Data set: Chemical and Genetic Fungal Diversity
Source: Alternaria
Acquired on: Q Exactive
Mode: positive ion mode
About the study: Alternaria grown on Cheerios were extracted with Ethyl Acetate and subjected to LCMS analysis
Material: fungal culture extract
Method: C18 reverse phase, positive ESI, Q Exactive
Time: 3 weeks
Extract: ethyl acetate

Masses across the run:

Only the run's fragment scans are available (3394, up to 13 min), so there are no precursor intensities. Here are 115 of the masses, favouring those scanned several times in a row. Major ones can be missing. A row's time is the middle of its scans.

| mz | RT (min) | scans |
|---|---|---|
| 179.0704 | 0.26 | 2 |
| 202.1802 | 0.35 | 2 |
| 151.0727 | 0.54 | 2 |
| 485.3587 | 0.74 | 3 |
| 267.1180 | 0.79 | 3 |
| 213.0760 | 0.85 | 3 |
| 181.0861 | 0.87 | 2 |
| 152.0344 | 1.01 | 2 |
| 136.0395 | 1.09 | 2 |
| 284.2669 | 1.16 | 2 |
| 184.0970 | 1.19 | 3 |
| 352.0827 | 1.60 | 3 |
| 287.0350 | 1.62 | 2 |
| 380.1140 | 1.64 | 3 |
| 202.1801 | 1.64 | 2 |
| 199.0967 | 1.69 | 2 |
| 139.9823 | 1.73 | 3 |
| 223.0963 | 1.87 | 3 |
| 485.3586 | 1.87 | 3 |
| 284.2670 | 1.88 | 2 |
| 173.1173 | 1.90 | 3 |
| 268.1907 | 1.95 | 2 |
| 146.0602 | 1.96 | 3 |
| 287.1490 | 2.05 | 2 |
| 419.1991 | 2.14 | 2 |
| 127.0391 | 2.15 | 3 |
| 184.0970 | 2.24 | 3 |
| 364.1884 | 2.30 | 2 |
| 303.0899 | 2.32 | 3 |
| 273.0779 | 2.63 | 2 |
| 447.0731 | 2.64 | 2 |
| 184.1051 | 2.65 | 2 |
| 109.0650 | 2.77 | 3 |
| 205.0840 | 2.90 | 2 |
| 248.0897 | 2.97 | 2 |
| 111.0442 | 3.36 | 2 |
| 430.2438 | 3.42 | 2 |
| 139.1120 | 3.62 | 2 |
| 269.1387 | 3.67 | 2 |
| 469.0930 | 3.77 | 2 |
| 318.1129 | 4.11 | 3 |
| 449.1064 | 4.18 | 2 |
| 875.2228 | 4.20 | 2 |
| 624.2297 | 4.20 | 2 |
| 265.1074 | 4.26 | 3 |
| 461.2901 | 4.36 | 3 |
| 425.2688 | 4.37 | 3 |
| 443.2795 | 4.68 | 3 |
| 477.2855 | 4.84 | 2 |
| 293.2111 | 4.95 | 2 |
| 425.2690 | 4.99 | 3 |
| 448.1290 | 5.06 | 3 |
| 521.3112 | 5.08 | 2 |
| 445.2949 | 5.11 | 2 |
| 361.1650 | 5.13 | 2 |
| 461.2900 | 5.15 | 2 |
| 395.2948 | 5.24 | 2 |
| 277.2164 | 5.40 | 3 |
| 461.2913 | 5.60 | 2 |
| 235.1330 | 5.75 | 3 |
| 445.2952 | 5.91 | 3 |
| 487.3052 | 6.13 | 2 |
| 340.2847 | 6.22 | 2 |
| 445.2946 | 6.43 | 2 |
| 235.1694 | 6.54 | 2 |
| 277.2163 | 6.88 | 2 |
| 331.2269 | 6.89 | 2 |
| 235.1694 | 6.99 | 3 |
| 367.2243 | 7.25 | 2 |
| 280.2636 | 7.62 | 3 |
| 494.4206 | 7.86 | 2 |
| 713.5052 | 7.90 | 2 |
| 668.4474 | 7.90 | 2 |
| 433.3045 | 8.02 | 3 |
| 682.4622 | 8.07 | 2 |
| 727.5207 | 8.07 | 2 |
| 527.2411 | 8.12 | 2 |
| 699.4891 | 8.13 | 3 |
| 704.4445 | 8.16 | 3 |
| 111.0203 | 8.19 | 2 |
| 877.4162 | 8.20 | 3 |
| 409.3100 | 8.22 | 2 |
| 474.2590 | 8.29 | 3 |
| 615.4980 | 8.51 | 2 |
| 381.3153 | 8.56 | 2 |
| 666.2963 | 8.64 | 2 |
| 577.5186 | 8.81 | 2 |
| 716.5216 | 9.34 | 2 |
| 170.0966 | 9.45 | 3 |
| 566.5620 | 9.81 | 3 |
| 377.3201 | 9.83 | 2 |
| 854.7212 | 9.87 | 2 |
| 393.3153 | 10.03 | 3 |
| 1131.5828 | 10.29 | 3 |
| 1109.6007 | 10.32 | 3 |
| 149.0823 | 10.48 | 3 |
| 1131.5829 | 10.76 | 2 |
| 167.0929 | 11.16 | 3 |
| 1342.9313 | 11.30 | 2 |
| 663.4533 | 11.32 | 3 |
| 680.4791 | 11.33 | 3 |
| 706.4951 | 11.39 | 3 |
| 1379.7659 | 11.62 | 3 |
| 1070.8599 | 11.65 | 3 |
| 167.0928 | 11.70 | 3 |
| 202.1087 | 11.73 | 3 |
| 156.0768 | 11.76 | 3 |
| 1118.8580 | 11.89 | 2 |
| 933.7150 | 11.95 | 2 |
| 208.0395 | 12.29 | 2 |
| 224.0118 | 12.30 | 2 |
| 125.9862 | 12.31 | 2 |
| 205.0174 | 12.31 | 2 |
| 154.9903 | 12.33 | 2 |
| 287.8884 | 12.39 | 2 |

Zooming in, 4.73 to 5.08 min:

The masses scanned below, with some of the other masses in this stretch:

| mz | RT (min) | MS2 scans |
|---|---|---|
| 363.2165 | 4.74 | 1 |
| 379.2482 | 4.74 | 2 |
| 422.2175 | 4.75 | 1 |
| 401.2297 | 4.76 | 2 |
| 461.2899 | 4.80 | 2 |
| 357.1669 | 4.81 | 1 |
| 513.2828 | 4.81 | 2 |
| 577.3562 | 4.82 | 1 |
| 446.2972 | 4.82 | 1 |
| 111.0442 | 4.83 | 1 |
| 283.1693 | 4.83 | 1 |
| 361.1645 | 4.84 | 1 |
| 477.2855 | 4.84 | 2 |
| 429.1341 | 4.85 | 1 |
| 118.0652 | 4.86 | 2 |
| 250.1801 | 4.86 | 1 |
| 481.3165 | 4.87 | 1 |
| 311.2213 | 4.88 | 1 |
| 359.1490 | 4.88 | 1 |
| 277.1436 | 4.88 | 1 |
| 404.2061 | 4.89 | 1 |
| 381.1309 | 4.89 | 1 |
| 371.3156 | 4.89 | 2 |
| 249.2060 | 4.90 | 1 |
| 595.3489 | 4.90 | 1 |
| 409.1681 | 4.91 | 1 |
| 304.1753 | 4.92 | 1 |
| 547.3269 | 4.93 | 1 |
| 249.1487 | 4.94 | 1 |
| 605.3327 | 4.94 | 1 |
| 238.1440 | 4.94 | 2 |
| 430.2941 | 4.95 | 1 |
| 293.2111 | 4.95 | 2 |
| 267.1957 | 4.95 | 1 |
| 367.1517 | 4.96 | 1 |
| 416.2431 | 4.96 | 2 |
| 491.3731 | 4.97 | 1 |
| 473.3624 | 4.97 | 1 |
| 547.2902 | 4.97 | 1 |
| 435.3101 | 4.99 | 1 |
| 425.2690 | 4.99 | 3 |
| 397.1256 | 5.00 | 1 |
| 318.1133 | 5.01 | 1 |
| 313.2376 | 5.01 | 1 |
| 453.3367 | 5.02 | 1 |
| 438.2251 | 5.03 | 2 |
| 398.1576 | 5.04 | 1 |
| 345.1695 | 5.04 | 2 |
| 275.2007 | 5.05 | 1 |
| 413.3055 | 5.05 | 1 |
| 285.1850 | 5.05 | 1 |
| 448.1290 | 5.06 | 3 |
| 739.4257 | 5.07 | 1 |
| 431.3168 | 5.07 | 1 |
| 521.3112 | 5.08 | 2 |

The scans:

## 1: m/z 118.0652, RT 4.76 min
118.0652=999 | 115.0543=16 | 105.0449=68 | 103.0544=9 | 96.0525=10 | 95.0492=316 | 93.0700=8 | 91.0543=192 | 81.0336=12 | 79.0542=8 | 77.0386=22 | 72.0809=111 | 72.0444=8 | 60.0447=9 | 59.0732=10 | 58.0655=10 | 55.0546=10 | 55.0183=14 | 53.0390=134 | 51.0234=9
Ion formula probably C8H8N+.

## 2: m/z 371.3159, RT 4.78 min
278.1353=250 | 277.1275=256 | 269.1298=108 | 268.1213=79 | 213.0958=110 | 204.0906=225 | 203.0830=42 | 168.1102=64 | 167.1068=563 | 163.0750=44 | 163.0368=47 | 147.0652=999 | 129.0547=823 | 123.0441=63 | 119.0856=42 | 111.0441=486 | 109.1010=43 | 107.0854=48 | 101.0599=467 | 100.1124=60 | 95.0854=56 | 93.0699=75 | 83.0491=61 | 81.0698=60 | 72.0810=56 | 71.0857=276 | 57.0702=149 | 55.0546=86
[M+H]+ of C22H42O4; probably Di(2-ethylhexyl) adipate, CCCCC(CC)COC(=O)CCCCC(=O)OCC(CC)CCCC or a near isomer. Estimated probability 0.87. Class: Fatty Acyls.
Assigned peaks: 55.0546: C4H7+; 57.0702: C4H9+; 71.0857: C5H11+; 81.0698: C6H9+; 83.0491: C5H7O+; 93.0699: C7H9+; 95.0854: C7H11+; 101.0599: C5H9O2+; 107.0854: C8H11+; 109.1010: C8H13+; 111.0441: C6H7O2+; 119.0856: C9H11+; 123.0441: C7H7O2+; 129.0547: C6H9O3+; 147.0652: C6H11O4+; 167.1068: C10H15O2+
Structure candidates for C22H42O4 [M+H]+, most likely first: Di(2-ethylhexyl) adipate, CCCCC(CC)COC(=O)CCCCC(=O)OCC(CC)CCCC (41%); something else (59%)

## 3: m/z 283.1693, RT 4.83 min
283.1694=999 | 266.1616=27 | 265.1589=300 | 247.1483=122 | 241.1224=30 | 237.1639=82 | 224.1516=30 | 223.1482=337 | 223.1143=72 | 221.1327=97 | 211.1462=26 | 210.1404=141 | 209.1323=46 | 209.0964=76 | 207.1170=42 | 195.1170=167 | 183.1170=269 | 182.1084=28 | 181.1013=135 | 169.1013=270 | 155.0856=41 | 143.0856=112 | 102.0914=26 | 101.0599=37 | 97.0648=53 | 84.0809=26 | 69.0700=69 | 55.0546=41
Composition C19H23O2+; not identified further. Estimated probability 0.99.
Assigned peaks: 55.0546: C4H7+; 69.0700: C5H9+; 97.0648: C6H9O+; 101.0599: C5H9O2+; 143.0856: C11H11+; 155.0856: C12H11+; 169.1013: C13H13+; 181.1013: C14H13+; 183.1170: C14H15+; 195.1170: C15H15+ (C4H8O2 lost); 207.1170: C16H15+ (C3H8O2 lost); 209.0964: C15H13O+ (C4H10O lost); 209.1323: C16H17+ (C3H6O2 lost); 210.1404: C16H18+•; 221.1327: C17H17+ (C2H6O2 lost); 223.1482: C17H19+ (C2H4O2 lost); 237.1639: C18H21+ (CH2O2 lost); 241.1224: C16H17O2+ (C3H6 lost); 247.1483: C19H19+ (2 H2O lost); 265.1589: C19H21O+ (H2O lost); 283.1694: precursor

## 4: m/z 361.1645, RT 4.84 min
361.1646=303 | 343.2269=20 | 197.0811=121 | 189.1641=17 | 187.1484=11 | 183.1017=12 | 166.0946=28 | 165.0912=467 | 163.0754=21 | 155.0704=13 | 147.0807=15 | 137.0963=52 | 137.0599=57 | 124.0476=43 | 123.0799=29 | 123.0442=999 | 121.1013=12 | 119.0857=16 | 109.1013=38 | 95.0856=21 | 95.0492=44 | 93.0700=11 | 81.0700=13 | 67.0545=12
Likely formula C20H24O6 ([M+H]+, ion C20H25O6+). Estimated probability 0.89.
Assigned peaks: 95.0492: C6H7O+; 123.0442: C7H7O2+; 137.0599: C8H9O2+; 137.0963: C9H13O+; 165.0912: C10H13O2+; 197.0811: C10H13O4+; 361.1646: precursor
Structure candidates for C20H24O6 [M+H]+, most likely first: CCCc1c(OCCCCc2cccc(O)c2O)ccc(C(=O)O)c1O (14%); something else (86%)

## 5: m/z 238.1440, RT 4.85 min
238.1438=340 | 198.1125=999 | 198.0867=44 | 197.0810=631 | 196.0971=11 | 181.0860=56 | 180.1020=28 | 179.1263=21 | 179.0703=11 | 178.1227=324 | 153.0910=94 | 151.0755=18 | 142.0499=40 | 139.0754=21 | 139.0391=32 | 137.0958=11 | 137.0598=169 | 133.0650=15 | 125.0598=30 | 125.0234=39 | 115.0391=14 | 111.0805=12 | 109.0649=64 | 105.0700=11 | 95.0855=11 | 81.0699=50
Ion formula probably C13H20NO3+. Estimated probability 0.62.
Assigned peaks: 81.0699: C6H9+; 109.0649: C7H9O+; 137.0598: C8H9O2+; 142.0499: C6H8NO3+ (C7H12 lost); 153.0910: C9H13O2+ (C4H7NO lost); 178.1227: C11H16NO+ (C2H4O2 lost); 181.0860: C10H13O3+ (C3H7N lost); 198.1125: C10H16NO3+ (C3H4 lost); 238.1438: precursor

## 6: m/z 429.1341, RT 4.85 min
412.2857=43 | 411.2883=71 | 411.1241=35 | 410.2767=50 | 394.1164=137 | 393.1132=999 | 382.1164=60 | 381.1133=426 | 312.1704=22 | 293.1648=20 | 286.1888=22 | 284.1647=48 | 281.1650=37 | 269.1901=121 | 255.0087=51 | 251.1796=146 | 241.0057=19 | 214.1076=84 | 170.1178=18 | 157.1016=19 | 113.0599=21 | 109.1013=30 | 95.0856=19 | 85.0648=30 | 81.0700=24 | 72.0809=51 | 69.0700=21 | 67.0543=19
Precursor loses 2 H2O to 393.1132. Fragments with one fitting formula: 72.0809 C4H10N+. No formula scored well. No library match.

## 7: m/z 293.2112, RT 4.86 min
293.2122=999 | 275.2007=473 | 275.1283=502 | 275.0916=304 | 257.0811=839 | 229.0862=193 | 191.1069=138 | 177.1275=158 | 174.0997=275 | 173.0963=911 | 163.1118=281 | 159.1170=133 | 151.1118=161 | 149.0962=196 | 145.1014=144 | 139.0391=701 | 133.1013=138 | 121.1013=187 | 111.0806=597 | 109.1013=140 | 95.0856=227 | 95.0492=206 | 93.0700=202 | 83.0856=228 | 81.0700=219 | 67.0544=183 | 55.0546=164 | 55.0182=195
Composition C18H29O3+; not identified further. Estimated probability 0.98.
Assigned peaks: 55.0182: C3H3O+; 55.0546: C4H7+; 67.0544: C5H7+; 81.0700: C6H9+; 83.0856: C6H11+; 93.0700: C7H9+; 95.0492: C6H7O+; 95.0856: C7H11+; 109.1013: C8H13+; 111.0806: C7H11O+; 121.1013: C9H13+; 133.1013: C10H13+; 139.0391: C7H7O3+; 145.1014: C11H13+; 149.0962: C10H13O+; 151.1118: C10H15O+; 159.1170: C12H15+; 163.1118: C11H15O+; 177.1275: C12H17O+; 191.1069: C12H15O2+; 275.2007: C18H27O2+ (H2O lost); 293.2122: precursor

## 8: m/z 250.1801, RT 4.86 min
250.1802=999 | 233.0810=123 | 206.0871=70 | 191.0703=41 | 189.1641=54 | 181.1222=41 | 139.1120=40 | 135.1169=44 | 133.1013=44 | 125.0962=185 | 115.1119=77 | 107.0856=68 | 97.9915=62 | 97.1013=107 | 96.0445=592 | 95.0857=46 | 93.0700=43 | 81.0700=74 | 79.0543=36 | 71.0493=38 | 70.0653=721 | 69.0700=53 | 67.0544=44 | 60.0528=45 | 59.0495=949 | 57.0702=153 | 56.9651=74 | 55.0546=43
Tentatively 1-(2,3-dihydro-1H-pyrrol-1-yl)-2-methyldec-8-ene-1,3-dione, CC=CCCCCC(=O)C(C)C(=O)N1C=CCC1 or a related isomer (C15H23NO2, [M+H]+). Estimated probability 0.50.
Assigned peaks: 55.0546: C4H7+; 57.0702: C4H9+; 59.0495: C3H7O+; 67.0544: C5H7+; 69.0700: C5H9+; 70.0653: C4H8N+; 71.0493: C4H7O+; 81.0700: C6H9+; 93.0700: C7H9+; 95.0857: C7H11+; 96.0445: C5H6NO+; 97.1013: C7H13+; 107.0856: C8H11+; 115.1119: C7H15O+; 125.0962: C8H13O+; 133.1013: C10H13+; 135.1169: C10H15+; 139.1120: C9H15O+; 181.1222: C11H17O2+ (C4H7N lost); 189.1641: C14H21+ (CH3NO2 lost); 250.1802: precursor
Structure candidates for C15H23NO2 [M+H]+, most likely first: 1-(2,3-dihydro-1H-pyrrol-1-yl)-2-methyldec-8-ene-1,3-dione, CC=CCCCCC(=O)C(C)C(=O)N1C=CCC1 (31%); CC=CCCCCC1=C(C)C(=O)N2CCCC2O1 (7%); CC=CCCCCC1=C(C)C(=O)C2CCNC2O1 (5%); something else (57%)

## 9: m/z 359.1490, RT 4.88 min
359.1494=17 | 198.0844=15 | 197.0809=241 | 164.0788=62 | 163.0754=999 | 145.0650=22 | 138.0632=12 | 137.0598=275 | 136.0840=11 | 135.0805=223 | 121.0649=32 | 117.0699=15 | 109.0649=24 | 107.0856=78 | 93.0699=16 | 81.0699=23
Composition C20H23O6+; not identified further. Estimated probability 0.99.
Assigned peaks: 107.0856: C8H11+; 135.0805: C9H11O+; 137.0598: C8H9O2+; 163.0754: C10H11O2+; 197.0809: C10H13O4+; 359.1494: precursor

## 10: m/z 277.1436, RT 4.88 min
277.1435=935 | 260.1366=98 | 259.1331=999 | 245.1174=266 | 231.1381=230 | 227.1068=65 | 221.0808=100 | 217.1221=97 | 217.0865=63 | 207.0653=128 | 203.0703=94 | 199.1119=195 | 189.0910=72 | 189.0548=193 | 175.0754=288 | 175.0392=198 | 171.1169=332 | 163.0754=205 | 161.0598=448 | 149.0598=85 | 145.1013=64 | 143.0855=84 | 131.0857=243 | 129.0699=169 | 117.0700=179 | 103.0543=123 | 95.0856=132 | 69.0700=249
Composition C16H21O4+; not identified further. Estimated probability 0.99.
Assigned peaks: 69.0700: C5H9+; 95.0856: C7H11+; 103.0543: C8H7+; 117.0700: C9H9+; 129.0699: C10H9+; 131.0857: C10H11+; 143.0855: C11H11+; 145.1013: C11H13+; 149.0598: C9H9O2+; 161.0598: C10H9O2+; 163.0754: C10H11O2+; 171.1169: C13H15+; 175.0392: C10H7O3+; 175.0754: C11H11O2+; 189.0548: C11H9O3+ (C5H12O lost); 189.0910: C12H13O2+ (C4H8O2 lost); 199.1119: C14H15O+ (C2H6O3 lost); 203.0703: C12H11O3+ (C4H10O lost); 207.0653: C11H11O4+ (C5H10 lost); 217.0865: C13H13O3+ (C3H8O lost); 217.1221: C14H17O2+ (C2H4O2 lost); 221.0808: C12H13O4+ (C4H8 lost); 227.1068: C15H15O2+; 231.1381: C15H19O2+ (CH2O2 lost); 245.1174: C15H17O3+ (CH4O lost); 259.1331: C16H19O3+ (H2O lost); 277.1435: precursor

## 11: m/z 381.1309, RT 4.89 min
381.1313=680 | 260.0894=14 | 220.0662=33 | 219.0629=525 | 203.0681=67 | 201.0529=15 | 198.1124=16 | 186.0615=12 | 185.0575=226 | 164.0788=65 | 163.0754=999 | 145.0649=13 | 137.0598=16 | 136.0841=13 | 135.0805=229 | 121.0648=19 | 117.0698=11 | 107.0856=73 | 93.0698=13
Ion formula probably C20H22NaO6+. Estimated probability 0.68.
Assigned peaks: 107.0856: C8H11+; 135.0805: C9H11O+; 163.0754: C10H11O2+; 185.0575: C10H10NaO2+; 203.0681: C10H12NaO3+; 219.0629: C10H12NaO4+; 381.1313: precursor

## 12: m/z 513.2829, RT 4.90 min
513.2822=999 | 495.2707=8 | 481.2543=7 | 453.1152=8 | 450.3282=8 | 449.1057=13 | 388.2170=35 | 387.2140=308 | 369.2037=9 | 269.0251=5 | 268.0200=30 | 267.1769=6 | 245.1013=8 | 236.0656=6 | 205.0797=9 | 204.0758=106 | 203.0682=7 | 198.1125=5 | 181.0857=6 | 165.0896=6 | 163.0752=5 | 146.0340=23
Likely formula C28H42O7 ([M+Na]+, ion C28H42NaO7+). Estimated probability 0.96.
Assigned peaks: 204.0758: C10H13NaO3+•; 387.2140: C21H32NaO5+; 513.2822: precursor

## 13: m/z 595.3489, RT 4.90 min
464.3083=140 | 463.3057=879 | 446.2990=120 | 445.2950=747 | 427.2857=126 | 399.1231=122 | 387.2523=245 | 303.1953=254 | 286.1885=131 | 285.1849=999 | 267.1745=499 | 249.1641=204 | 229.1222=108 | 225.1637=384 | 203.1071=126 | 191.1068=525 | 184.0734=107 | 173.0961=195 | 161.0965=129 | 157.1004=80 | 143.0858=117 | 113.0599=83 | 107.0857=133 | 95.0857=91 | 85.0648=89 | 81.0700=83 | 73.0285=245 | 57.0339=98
Likely formula C32H50O10 ([M+H]+, ion C32H51O10+). Estimated probability 0.96. Class: Steroids and steroid derivatives.
Assigned peaks: 57.0339: C3H5O+; 73.0285: C3H5O2+; 81.0700: C6H9+; 85.0648: C5H9O+; 95.0857: C7H11+; 107.0857: C8H11+; 113.0599: C6H9O2+; 143.0858: C11H11+; 157.1004: C12H13+; 161.0965: C11H13O+; 173.0961: C12H13O+; 191.1068: C12H15O2+; 203.1071: C13H15O2+; 225.1637: C17H21+; 229.1222: C15H17O2+; 249.1641: C19H21+; 267.1745: C19H23O+; 285.1849: C19H25O2+; 303.1953: C19H27O3+; 387.2523: C24H35O4+; 427.2857: C27H39O4+; 445.2950: C27H41O5+; 463.3057: C27H43O6+

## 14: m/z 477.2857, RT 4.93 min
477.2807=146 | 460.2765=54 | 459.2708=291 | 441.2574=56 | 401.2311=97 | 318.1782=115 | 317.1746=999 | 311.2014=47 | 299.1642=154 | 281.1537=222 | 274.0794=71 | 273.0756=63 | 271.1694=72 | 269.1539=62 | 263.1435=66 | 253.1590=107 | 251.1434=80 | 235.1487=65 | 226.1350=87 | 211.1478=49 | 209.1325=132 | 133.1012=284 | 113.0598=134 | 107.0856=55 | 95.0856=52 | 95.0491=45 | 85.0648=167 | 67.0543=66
Likely formula C27H40O7 ([M+H]+, ion C27H41O7+). Estimated probability 0.91.
Assigned peaks: 67.0543: C5H7+; 85.0648: C5H9O+; 95.0491: C6H7O+; 95.0856: C7H11+; 107.0856: C8H11+; 113.0598: C6H9O2+; 133.1012: C10H13+; 209.1325: C16H17+; 211.1478: C16H19+; 235.1487: C18H19+; 251.1434: C18H19O+; 253.1590: C18H21O+; 269.1539: C18H21O2+; 271.1694: C18H23O2+; 299.1642: C19H23O3+; 311.2014: C21H27O2+; 317.1746: C19H25O4+; 401.2311: C24H33O5+ (C3H8O2 lost); 477.2807: precursor

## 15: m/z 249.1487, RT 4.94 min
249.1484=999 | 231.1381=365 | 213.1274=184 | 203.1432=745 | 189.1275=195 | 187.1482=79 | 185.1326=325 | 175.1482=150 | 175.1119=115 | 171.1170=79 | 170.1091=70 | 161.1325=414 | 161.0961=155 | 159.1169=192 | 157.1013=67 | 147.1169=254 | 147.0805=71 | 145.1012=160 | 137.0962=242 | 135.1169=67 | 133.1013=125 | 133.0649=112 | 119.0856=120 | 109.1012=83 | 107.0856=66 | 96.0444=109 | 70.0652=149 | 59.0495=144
Precursor loses H2O to 231.1381, CH2O2 to 203.1432, C2H4O2 to 189.1275, CH2O2 + H2O to 185.1326. Fragments with one fitting formula: 171.1170 C13H15+, 161.1325 C12H17+, 159.1169 C12H15+, 157.1013 C12H13+, 147.1169 C11H15+, 145.1012 C11H13+, 137.0962 C9H13O+, 135.1169 C10H15+, 133.1013 C10H13+, 119.0856 C9H11+, 109.1012 C8H13+, 107.0856 C8H11+, 70.0652 C4H8N+, 59.0495 C3H7O+. Commonly read as 70.0652 (proline immonium), though other structures fit. No formula scored well. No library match.

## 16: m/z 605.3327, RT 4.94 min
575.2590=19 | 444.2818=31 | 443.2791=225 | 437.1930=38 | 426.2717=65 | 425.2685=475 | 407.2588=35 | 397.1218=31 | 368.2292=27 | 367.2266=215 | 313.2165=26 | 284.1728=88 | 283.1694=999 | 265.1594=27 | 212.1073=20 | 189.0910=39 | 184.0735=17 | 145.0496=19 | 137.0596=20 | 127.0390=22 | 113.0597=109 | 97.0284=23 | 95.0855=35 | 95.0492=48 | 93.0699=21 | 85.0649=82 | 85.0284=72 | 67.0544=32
Likely formula C33H48O10 ([M+H]+, ion C33H49O10+). Estimated probability 0.88. Class: Steroids and steroid derivatives.
Assigned peaks: 85.0284: C4H5O2+; 85.0649: C5H9O+; 95.0492: C6H7O+; 113.0597: C6H9O2+; 283.1694: C19H23O2+; 367.2266: C24H31O3+; 425.2685: C27H37O4+; 443.2791: C27H39O5+

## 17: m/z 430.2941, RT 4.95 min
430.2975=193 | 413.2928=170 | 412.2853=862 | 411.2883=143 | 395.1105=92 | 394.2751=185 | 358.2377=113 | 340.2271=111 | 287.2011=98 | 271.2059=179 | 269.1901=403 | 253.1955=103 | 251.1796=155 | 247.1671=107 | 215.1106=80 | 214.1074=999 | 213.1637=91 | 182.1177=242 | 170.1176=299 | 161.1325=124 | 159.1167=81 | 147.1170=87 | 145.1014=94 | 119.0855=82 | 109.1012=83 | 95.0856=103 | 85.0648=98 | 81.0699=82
[M+H]+ of C26H39NO4; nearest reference CCC(C)c1c(O)c(C(=O)C2C3C(C)CC(C)CC3C=CC2C2(C)OC2C)c(O)n1C, or a close isomer.
Assigned peaks: 81.0699: C6H9+; 95.0856: C7H11+; 109.1012: C8H13+; 119.0855: C9H11+; 145.1014: C11H13+; 147.1170: C11H15+; 159.1167: C12H15+; 161.1325: C12H17+; 170.1176: C9H16NO2+; 182.1177: C10H16NO2+; 213.1637: C16H21+; 214.1074: C10H16NO4+; 340.2271: C22H30NO2+ (C4H10O2 lost); 358.2377: C22H32NO3+ (C4H8O lost); 394.2751: C26H36NO2+ (2 H2O lost); 412.2853: C26H38NO3+ (H2O lost); 430.2975: precursor

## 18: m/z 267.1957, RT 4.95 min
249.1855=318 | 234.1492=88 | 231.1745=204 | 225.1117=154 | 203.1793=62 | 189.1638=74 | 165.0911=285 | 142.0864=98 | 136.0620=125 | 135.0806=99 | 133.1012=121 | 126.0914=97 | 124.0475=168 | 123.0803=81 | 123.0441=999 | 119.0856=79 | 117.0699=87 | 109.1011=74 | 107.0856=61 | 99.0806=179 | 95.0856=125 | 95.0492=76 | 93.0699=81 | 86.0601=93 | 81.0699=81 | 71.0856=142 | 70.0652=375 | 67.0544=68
Precursor loses H2O to 249.1855, 2 H2O to 231.1745. Fragments with one fitting formula: 135.0806 C9H11O+, 133.1012 C10H13+, 123.0803 C8H11O+, 123.0441 C7H7O2+, 119.0856 C9H11+, 109.1011 C8H13+, 107.0856 C8H11+, 99.0806 C6H11O+, 95.0856 C7H11+, 95.0492 C6H7O+, 93.0699 C7H9+, 81.0699 C6H9+, 71.0856 C5H11+, 67.0544 C5H7+. No formula scored well. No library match.

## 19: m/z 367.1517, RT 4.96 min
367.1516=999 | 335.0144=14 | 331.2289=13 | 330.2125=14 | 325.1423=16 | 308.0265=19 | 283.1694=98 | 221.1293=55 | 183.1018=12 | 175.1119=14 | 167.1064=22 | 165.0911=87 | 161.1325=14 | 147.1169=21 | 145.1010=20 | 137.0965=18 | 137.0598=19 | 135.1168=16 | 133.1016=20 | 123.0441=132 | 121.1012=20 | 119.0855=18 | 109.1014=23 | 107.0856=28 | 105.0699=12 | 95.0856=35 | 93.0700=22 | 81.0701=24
Ion formula probably C20H24NaO5+. Estimated probability 0.81.
Assigned peaks: 81.0701: C6H9+; 93.0700: C7H9+; 95.0856: C7H11+; 105.0699: C8H9+; 107.0856: C8H11+; 109.1014: C8H13+; 119.0855: C9H11+; 121.1012: C9H13+; 123.0441: C7H7O2+; 133.1016: C10H13+; 135.1168: C10H15+; 137.0598: C8H9O2+; 137.0965: C9H13O+; 145.1010: C11H13+; 147.1169: C11H15+; 161.1325: C12H17+; 165.0911: C10H13O2+; 167.1064: C10H15O2+; 175.1119: C12H15O+; 183.1018: C10H15O3+; 283.1694: C19H23O2+ (CHNaO3 lost); 325.1423: C18H22NaO4+ (C2H2O lost); 367.1516: precursor

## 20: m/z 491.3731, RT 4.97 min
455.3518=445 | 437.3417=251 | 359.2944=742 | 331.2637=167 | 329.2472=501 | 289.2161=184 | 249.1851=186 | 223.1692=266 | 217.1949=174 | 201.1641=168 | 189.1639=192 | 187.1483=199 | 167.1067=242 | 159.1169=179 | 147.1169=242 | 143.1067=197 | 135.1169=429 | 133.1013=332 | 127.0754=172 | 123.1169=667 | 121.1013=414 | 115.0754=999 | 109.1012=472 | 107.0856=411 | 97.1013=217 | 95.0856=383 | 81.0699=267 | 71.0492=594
Composition C30H51O5+; not identified further. Estimated probability 1.00.
Assigned peaks: 71.0492: C4H7O+; 81.0699: C6H9+; 95.0856: C7H11+; 97.1013: C7H13+; 107.0856: C8H11+; 109.1012: C8H13+; 115.0754: C6H11O2+; 121.1013: C9H13+; 123.1169: C9H15+; 127.0754: C7H11O2+; 133.1013: C10H13+; 135.1169: C10H15+; 143.1067: C8H15O2+; 147.1169: C11H15+; 159.1169: C12H15+; 167.1067: C10H15O2+; 187.1483: C14H19+; 189.1639: C14H21+; 201.1641: C15H21+; 217.1949: C16H25+; 223.1692: C14H23O2+; 249.1851: C16H25O2+; 289.2161: C19H29O2+; 329.2472: C22H33O2+; 331.2637: C22H35O2+; 359.2944: C24H39O2+; 437.3417: C30H45O2+ (3 H2O lost); 455.3518: C30H47O3+ (2 H2O lost)

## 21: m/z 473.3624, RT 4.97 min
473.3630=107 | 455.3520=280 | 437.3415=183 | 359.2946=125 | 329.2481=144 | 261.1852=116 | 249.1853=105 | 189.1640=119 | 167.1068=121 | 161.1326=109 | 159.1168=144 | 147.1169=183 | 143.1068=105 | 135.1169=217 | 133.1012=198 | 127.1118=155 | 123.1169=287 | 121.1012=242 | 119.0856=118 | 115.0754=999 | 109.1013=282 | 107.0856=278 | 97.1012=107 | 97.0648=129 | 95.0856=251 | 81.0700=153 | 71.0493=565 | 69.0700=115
Composition C30H49O4+; not identified further. Estimated probability 1.00.
Assigned peaks: 69.0700: C5H9+; 71.0493: C4H7O+; 81.0700: C6H9+; 95.0856: C7H11+; 97.0648: C6H9O+; 97.1012: C7H13+; 107.0856: C8H11+; 109.1013: C8H13+; 115.0754: C6H11O2+; 119.0856: C9H11+; 121.1012: C9H13+; 123.1169: C9H15+; 127.1118: C8H15O+; 133.1012: C10H13+; 135.1169: C10H15+; 143.1068: C8H15O2+; 147.1169: C11H15+; 159.1168: C12H15+; 161.1326: C12H17+; 167.1068: C10H15O2+; 189.1640: C14H21+; 249.1853: C16H25O2+; 261.1852: C17H25O2+; 329.2481: C22H33O2+; 359.2946: C24H39O2+; 437.3415: C30H45O2+ (2 H2O lost); 455.3520: C30H47O3+ (H2O lost); 473.3630: precursor

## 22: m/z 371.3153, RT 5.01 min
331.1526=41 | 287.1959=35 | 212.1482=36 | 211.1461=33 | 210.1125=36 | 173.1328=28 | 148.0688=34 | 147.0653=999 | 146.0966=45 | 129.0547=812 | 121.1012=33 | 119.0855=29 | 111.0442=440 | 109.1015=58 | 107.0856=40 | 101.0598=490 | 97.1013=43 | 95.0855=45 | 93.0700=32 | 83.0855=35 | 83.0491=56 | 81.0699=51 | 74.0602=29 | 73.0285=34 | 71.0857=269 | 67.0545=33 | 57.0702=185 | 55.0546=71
C22H42O4, [M+H]+: Di(2-ethylhexyl) adipate or an isomer (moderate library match). CCCCC(CC)COC(=O)CCCCC(=O)OCC(CC)CCCC.
Assigned peaks: 55.0546: C4H7+; 57.0702: C4H9+; 71.0857: C5H11+; 101.0598: C5H9O2+; 111.0442: C6H7O2+; 129.0547: C6H9O3+; 147.0653: C6H11O4+

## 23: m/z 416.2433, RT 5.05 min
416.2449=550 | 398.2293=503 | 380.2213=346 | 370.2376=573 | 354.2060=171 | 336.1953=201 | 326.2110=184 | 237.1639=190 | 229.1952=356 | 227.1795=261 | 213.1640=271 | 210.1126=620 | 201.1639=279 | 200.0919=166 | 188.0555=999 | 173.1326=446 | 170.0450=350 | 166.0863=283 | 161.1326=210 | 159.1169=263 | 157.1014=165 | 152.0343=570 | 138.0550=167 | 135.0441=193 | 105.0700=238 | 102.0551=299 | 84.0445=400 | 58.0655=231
Likely formula C24H33NO5 ([M+H]+, ion C24H34NO5+). Estimated probability 0.99.
Assigned peaks: 58.0655: C3H8N+; 84.0445: C4H6NO+; 102.0551: C4H8NO2+; 105.0700: C8H9+; 135.0441: C8H7O2+; 138.0550: C7H8NO2+; 152.0343: C7H6NO3+; 157.1014: C12H13+; 159.1169: C12H15+; 161.1326: C12H17+; 166.0863: C9H12NO2+; 170.0450: C7H8NO4+; 173.1326: C13H17+; 188.0555: C7H10NO5+; 200.0919: C9H14NO4+; 201.1639: C15H21+; 210.1126: C11H16NO3+; 213.1640: C16H21+; 227.1795: C17H23+; 229.1952: C17H25+; 237.1639: C18H21+; 326.2110: C21H28NO2+ (C3H6O3 lost); 336.1953: C22H26NO2+; 354.2060: C22H28NO3+ (C2H6O2 lost); 370.2376: C23H32NO3+ (CH2O2 lost); 380.2213: C24H30NO3+ (2 H2O lost); 416.2449: precursor

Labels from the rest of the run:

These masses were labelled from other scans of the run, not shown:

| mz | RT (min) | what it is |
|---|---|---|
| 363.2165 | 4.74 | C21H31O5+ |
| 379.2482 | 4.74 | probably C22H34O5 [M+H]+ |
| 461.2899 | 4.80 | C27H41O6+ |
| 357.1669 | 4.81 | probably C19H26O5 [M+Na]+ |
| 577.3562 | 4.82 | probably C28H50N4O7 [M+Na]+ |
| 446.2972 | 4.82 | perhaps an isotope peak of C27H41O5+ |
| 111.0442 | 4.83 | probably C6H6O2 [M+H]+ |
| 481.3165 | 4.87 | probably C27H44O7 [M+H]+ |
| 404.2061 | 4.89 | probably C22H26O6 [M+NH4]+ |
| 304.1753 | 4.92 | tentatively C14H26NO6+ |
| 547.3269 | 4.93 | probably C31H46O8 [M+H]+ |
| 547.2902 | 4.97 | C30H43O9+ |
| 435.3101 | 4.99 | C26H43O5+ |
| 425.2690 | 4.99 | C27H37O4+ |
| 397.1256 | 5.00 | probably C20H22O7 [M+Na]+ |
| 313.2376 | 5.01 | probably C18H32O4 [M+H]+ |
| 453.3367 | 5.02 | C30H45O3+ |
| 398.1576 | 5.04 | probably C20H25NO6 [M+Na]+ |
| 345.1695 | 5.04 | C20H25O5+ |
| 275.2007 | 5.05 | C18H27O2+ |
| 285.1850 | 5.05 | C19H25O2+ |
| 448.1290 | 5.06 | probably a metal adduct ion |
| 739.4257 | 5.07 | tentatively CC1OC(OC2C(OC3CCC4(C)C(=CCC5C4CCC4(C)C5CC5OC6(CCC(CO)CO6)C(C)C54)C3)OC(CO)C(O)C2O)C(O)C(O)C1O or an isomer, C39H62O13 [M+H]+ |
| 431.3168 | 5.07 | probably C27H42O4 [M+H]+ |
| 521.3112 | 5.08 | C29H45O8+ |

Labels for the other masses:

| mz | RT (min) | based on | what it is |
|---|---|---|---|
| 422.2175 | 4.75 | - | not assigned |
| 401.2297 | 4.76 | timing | probably [M+Na]+ of the molecule that gives 379.2482 (C22H34O5) |
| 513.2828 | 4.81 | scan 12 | probably C28H42O7 [M+Na]+ |
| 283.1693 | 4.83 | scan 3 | C19H23O2+ |
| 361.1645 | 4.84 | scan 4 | probably C20H24O6 [M+H]+ |
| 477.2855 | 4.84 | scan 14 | probably C27H40O7 [M+H]+ |
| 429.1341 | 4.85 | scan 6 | not assigned |
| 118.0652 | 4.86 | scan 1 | tentatively C8H8N+ |
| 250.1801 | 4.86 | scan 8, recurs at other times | tentatively 1-(2,3-dihydro-1H-pyrrol-1-yl)-2-methyldec-8-ene-1,3-dione or an isomer, C15H23NO2 [M+H]+ (perhaps background, or a peak's tail) |
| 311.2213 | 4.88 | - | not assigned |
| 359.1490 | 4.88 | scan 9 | C20H23O6+ |
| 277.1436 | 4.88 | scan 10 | C16H21O4+ |
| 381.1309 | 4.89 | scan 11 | tentatively C20H22NaO6+ |
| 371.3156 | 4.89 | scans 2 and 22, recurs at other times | likely Di(2-ethylhexyl) adipate or an isomer, C22H42O4 [M+H]+, usually a lab contaminant (perhaps background, or a peak's tail) |
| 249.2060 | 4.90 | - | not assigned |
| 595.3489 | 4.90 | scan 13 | probably C32H50O10 [M+H]+ |
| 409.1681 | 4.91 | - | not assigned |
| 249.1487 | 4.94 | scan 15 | not assigned |
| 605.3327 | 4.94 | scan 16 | probably C33H48O10 [M+H]+ |
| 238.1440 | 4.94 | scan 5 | tentatively C13H20NO3+ |
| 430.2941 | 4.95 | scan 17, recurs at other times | tentatively CCC(C)c1c(O)c(C(=O)C2C3C(C)CC(C)CC3C=CC2C2(C)OC2C)c(O)n1C or an isomer, C26H39NO4 [M+H]+ (perhaps background, or a peak's tail) |
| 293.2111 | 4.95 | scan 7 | C18H29O3+ |
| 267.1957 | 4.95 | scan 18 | not assigned |
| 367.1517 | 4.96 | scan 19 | tentatively C20H24NaO5+ |
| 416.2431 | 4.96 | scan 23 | probably C24H33NO5 [M+H]+ |
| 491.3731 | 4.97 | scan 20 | C30H51O5+ |
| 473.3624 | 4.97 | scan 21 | C30H49O4+ |
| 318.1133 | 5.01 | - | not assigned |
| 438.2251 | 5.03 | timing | probably [M+Na]+ of the molecule that gives 416.2431 (C24H33NO5) |
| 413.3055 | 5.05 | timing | probably [M+H-H2O]+ of the molecule that gives 431.3168 (C27H42O4) |

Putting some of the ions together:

- At 4.74 min, 2 masses probably come from one molecule, C22H34O5: 379.2482 [M+H]+ and 401.2297 [M+Na]+.
- At 4.96 min, 2 masses probably come from one molecule, C24H33NO5: 416.2431 [M+H]+ and 438.2251 [M+Na]+.
- At 5.07 min, 2 masses probably come from one molecule, C27H42O4: 431.3168 [M+H]+ and 413.3055 [M+H-H2O]+.